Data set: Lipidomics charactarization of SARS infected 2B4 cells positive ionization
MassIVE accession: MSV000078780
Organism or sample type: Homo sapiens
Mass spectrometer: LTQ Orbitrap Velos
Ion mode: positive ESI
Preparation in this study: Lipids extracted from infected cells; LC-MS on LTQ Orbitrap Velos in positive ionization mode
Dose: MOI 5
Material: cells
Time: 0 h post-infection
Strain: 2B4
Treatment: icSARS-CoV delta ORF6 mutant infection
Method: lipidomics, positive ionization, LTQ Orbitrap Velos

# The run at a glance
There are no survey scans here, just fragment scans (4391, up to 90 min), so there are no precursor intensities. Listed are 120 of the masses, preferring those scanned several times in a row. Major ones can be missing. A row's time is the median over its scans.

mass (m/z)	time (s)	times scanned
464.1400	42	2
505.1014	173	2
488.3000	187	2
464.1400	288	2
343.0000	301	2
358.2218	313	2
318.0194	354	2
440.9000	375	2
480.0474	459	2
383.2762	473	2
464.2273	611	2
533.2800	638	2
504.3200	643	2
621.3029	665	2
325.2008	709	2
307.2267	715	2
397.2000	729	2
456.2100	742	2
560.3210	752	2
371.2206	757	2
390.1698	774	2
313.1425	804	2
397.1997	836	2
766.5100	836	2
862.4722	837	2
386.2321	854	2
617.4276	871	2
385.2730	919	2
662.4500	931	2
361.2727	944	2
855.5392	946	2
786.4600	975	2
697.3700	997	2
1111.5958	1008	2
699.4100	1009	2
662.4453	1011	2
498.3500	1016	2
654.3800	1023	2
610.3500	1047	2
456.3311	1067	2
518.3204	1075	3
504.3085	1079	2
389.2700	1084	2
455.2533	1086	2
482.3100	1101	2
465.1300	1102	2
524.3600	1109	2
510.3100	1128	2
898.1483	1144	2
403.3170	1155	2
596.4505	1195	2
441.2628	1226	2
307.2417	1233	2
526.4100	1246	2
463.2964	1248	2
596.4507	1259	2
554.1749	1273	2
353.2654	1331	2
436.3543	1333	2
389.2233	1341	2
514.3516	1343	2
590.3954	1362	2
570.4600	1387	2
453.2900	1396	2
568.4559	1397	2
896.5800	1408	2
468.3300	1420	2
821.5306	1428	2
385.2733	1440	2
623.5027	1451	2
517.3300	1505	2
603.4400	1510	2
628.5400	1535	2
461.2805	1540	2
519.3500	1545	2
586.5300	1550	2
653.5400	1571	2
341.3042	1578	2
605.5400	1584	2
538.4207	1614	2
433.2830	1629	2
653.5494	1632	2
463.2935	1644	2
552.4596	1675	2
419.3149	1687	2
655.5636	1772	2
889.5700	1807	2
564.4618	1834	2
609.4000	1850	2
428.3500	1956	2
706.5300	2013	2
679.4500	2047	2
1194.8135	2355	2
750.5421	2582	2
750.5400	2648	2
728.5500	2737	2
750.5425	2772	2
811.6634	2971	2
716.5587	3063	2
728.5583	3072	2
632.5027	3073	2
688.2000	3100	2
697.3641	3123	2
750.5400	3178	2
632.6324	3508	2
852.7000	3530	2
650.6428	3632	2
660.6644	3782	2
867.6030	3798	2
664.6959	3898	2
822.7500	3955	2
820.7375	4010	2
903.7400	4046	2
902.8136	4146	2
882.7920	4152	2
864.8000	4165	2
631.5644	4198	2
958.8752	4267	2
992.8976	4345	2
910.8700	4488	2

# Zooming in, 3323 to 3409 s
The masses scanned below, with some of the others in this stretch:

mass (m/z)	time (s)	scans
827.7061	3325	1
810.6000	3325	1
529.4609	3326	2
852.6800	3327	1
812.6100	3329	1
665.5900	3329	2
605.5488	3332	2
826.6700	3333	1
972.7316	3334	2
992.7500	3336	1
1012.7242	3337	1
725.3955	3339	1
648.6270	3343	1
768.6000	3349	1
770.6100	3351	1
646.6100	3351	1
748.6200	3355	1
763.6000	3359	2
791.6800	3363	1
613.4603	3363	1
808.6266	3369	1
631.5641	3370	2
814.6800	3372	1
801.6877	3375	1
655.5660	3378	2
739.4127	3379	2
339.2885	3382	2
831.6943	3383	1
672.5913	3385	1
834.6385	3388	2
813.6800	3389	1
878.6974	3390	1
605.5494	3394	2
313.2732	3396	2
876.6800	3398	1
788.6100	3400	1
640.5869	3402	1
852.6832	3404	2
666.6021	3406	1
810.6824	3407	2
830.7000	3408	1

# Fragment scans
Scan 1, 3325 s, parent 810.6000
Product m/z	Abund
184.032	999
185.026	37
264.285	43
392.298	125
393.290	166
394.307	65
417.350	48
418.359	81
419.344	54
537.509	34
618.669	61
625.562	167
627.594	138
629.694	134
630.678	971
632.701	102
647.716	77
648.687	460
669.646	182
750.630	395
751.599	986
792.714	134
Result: Probably PC 38:4, C46H84NO8P, as [M+H]+.

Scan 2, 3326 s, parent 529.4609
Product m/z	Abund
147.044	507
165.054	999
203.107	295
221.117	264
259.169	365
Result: Tentatively CCCCCCCCCCCCCCCCCCOC(=O)C=Cc1cc(C(C)(C)C)c(O)c(C(C)(C)C)c1 or a related isomer (C35H60O3, [M+H]+). Estimated probability 0.70. Class: Fatty Acyls.
Assigned peaks: 147.044 = C9H7O2+; 165.054 = C9H9O3+; 203.107 = C13H15O2+; 221.117 = C13H17O3+; 259.169 = C17H23O2+

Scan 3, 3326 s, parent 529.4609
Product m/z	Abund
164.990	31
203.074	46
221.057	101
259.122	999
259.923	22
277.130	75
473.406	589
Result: Ion formula C35H61O3+; adduct and structure open. A better scan would help confirm this. Much of the strong signal is not assigned to this ion.

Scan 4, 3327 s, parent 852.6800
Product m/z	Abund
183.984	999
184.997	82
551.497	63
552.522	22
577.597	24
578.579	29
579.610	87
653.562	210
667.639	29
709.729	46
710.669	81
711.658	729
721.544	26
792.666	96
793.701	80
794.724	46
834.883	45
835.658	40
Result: Best ion formula, uncertain: C50H95NO7P+. A better scan would help confirm this.

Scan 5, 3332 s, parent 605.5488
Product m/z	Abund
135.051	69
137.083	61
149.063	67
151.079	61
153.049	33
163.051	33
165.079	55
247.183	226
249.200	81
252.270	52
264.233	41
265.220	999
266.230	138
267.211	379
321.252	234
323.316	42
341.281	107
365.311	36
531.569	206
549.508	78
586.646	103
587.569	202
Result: Ion formula C39H73O4+; adduct and structure open. A better scan would help confirm this.

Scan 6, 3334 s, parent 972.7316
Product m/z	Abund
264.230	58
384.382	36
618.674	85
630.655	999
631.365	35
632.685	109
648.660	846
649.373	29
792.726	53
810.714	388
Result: C54H102NO13+; most likely C54H101NO13 as [M+H]+. No structure assigned. Estimated probability 0.92. Class: Sphingolipids. A better scan would help confirm this.
Assigned peaks: 630.655 = C43H84NO+; 648.660 = C47H84+•; 810.714 = C49H96NO7+ (C5H6O6 lost)

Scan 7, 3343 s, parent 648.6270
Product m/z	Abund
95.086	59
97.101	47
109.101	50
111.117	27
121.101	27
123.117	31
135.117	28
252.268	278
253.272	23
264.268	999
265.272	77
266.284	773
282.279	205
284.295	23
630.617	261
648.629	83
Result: Fragments are those of a ceramide. Mass fits Cer 18:1;O2/24:1, C42H81NO3, as [M+H]+.
Assigned peaks: 95.086 = C7H11+; 97.101 = C7H13+; 109.101 = C8H13+; 252.268 = C17H34N+; 264.268 = C18H34N+; 266.284 = C18H36N+; 282.279 = C18H36NO+; 630.617 = C42H80NO2+ (H2O lost); 648.629 = C42H82NO3+ (precursor)

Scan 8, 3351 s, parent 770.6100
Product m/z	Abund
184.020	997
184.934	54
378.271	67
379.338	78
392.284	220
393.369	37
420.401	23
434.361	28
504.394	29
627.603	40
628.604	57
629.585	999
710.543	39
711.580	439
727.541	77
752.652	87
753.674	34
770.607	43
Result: Best ion formula, uncertain: C44H85NO7P+. Much of the strong signal is not assigned to this ion.

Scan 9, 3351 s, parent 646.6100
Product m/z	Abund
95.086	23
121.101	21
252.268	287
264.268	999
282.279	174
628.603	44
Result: Fragments are those of a ceramide. Mass fits Cer 18:1;O2/24:2, C42H79NO3, as [M+H]+.
Assigned peaks: 252.268 = C17H34N+; 264.268 = C18H34N+; 282.279 = C18H36NO+; 628.603 = C42H78NO2+ (H2O lost)

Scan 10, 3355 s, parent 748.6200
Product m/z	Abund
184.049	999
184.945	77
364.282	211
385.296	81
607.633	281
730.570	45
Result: Ion formula C42H87NO7P+; adduct and structure open. Estimated probability 0.94. Class: Glycerophospholipids. A better scan would help confirm this.

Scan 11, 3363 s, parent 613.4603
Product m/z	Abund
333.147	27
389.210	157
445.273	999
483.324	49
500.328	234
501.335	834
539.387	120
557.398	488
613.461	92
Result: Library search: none. Ranked ion formulas (unconfirmed): C42H61O3+, score 0.72. If right, neutral C42H60O3, [M+H]+. If C42H61O3+: peaks explained: 557.398 C38H53O3+, 539.387 C38H51O2+, 501.335 C34H45O3+, 483.324 C34H43O2+, 445.273 C30H37O3+, 389.210 C26H29O3+. Neutral losses: C4H8 to 557.398.

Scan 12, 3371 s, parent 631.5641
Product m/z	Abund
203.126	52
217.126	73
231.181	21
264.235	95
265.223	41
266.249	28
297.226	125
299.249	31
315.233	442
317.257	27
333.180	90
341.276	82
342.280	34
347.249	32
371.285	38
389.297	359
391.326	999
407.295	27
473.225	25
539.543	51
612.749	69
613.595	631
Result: Ion formula C41H75O4+; adduct and structure open. A better scan would help confirm this. Much of the strong signal is not assigned to this ion.

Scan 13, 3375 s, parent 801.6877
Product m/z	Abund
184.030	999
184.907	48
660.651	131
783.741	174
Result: Best ion formula, uncertain: C46H94N2O6P+. A better scan would help confirm this.

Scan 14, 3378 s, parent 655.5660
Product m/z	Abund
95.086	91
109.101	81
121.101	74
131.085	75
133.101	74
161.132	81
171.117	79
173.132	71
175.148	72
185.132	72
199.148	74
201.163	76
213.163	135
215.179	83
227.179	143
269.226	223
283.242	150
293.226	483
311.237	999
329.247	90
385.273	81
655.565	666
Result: Ion formula C43H75O4+; adduct and structure open. Estimated probability 0.99. Class: Glycerolipids.
Assigned peaks: 95.086 = C7H11+; 109.101 = C8H13+; 121.101 = C9H13+; 131.085 = C10H11+; 133.101 = C10H13+; 161.132 = C12H17+; 171.117 = C13H15+; 173.132 = C13H17+; 175.148 = C13H19+; 185.132 = C14H17+; 199.148 = C15H19+; 201.163 = C15H21+; 213.163 = C16H21+; 215.179 = C16H23+; 227.179 = C17H23+; 269.226 = C20H29+; 283.242 = C21H31+; 293.226 = C22H29+; 311.237 = C22H31O+; 329.247 = C22H33O2+; 385.273 = C25H37O3+; 655.565 = C43H75O4+ (precursor)

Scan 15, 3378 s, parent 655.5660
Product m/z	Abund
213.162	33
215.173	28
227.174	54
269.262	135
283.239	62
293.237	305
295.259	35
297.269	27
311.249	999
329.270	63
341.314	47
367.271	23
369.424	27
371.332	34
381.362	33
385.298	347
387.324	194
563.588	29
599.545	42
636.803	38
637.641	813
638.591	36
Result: Ion formula C43H75O4+; adduct and structure open. A better scan would help confirm this. Much of the strong signal is not assigned to this ion.

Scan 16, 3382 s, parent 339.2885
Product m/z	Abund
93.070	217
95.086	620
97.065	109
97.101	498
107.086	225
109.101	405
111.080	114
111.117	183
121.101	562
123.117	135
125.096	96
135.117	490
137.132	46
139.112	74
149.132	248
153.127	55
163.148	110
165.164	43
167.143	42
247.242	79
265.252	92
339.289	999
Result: Ion formula C21H39O3+; adduct and structure open. Estimated probability 1.00.
Assigned peaks: 93.070 = C7H9+; 95.086 = C7H11+; 97.065 = C6H9O+; 97.101 = C7H13+; 107.086 = C8H11+; 109.101 = C8H13+; 111.080 = C7H11O+; 111.117 = C8H15+; 121.101 = C9H13+; 123.117 = C9H15+; 125.096 = C8H13O+; 135.117 = C10H15+; 137.132 = C10H17+; 139.112 = C9H15O+; 149.132 = C11H17+ (C10H22O3 lost); 153.127 = C10H17O+ (C11H22O2 lost); 163.148 = C12H19+ (C9H20O3 lost); 165.164 = C12H21+ (C9H18O3 lost); 167.143 = C11H19O+ (C10H20O2 lost); 247.242 = C18H31+ (C3H8O3 lost); 265.252 = C18H33O+ (C3H6O2 lost); 339.289 = C21H39O3+ (precursor)

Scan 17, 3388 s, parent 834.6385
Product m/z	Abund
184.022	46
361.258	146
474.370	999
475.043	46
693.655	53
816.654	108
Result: Ion formula C49H89NO7P+; adduct and structure open. Estimated probability 0.91. Class: Glycerophospholipids. A better scan would help confirm this.
Assigned peaks: 474.370 = C26H53NO4P+; 693.655 = C48H85O2+ (CH4NO5P lost)

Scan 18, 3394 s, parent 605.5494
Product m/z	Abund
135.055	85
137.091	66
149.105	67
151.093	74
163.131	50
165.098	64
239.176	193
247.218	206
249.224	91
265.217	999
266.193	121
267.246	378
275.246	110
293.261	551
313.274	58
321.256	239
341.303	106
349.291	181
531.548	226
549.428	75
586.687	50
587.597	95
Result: Ion formula C39H73O4+; adduct and structure open. A better scan would help confirm this.

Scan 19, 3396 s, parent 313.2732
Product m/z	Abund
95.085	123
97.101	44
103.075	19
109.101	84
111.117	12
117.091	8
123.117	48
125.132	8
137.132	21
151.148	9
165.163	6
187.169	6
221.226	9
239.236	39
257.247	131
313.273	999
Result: Ion formula C19H37O3+; adduct and structure open. Estimated probability 1.00. Class: Glycerolipids.
Assigned peaks: 95.085 = C7H11+; 97.101 = C7H13+; 103.075 = C5H11O2+; 109.101 = C8H13+; 111.117 = C8H15+; 117.091 = C6H13O2+ (C13H24O lost); 123.117 = C9H15+ (C10H22O3 lost); 125.132 = C9H17+ (C10H20O3 lost); 137.132 = C10H17+ (C9H20O3 lost); 151.148 = C11H19+ (C8H18O3 lost); 165.163 = C12H21+ (C7H16O3 lost); 187.169 = C11H23O2+ (C8H14O lost); 221.226 = C16H29+ (C3H8O3 lost); 239.236 = C16H31O+ (C3H6O2 lost); 257.247 = C16H33O2+ (C3H4O lost); 313.273 = C19H37O3+ (precursor)

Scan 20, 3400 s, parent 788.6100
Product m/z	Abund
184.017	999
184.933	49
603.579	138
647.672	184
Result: Best ion formula, uncertain: C44H87NO8P+. A better scan would help confirm this.

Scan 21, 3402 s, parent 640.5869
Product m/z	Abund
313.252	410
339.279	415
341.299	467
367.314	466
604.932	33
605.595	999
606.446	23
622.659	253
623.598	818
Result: Best ion formula, uncertain: C39H78NO5+. Much of the strong signal is not assigned to this ion.

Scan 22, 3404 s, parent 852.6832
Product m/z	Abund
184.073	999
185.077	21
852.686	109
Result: C50H95NO7P+; most likely C50H94NO7P as [M+H]+. No structure assigned. Estimated probability 1.00. Class: Glycerophospholipids.
Assigned peaks: 184.073 = C5H15NO4P+; 852.686 = C50H95NO7P+ (precursor)

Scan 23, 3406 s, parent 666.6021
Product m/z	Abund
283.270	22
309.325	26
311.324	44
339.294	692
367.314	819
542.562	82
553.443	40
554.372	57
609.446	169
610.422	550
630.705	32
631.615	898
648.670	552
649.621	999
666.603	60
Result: Ion formula C41H80NO5+; adduct and structure open. Much of the strong signal is not assigned to this ion.

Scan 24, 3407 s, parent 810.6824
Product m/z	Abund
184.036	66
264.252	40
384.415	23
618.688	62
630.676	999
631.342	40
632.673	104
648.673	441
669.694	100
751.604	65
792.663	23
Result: Best ion formula, uncertain: C48H92NO8+. A better scan would help confirm this.

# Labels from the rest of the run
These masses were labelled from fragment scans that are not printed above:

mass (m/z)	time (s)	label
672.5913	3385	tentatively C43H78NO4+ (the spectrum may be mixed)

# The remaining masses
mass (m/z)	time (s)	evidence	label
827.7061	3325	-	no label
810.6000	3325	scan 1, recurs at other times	likely PC 38:4, C46H84NO8P [M+H]+ (perhaps background, or a peak's tail)
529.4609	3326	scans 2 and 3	tentatively CCCCCCCCCCCCCCCCCCOC(=O)C=Cc1cc(C(C)(C)C)c(O)c(C(C)(C)C)c1 or an isomer, C35H60O3 [M+H]+, usually a lab contaminant
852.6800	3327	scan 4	tentatively C50H95NO7P+
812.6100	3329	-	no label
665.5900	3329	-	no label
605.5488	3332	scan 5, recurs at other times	probably C39H73O4+ (perhaps background, or a peak's tail)
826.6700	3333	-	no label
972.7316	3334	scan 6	probably C54H101NO13 [M+H]+
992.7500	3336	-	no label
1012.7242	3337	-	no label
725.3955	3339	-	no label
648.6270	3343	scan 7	Cer 18:1;O2/24:1, C42H81NO3 [M+H]+
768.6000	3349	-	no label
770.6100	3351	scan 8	tentatively C44H85NO7P+ (the spectrum may be mixed)
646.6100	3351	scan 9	Cer 18:1;O2/24:2, C42H79NO3 [M+H]+
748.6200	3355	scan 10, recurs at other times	probably C42H87NO7P+ (perhaps background, or a peak's tail)
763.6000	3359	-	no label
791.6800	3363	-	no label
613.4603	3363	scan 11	no label
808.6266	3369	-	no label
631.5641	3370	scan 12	probably C41H75O4+ (the spectrum may be mixed)
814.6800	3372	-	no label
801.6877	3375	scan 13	tentatively C46H94N2O6P+
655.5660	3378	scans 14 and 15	C43H75O4+
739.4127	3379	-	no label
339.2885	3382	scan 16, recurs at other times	C21H39O3+ (perhaps background, or a peak's tail)
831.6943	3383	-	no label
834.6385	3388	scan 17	probably C49H89NO7P+
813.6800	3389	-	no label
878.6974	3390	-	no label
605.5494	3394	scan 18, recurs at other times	probably C39H73O4+ (perhaps background, or a peak's tail)
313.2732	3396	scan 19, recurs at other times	C19H37O3+ (perhaps background, or a peak's tail)
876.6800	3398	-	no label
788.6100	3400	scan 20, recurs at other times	tentatively C44H87NO8P+ (perhaps background, or a peak's tail)
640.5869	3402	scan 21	tentatively C39H78NO5+ (the spectrum may be mixed)
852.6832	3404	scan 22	probably C50H94NO7P [M+H]+
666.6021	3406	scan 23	probably C41H80NO5+ (the spectrum may be mixed)
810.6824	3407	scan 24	tentatively C48H92NO8+
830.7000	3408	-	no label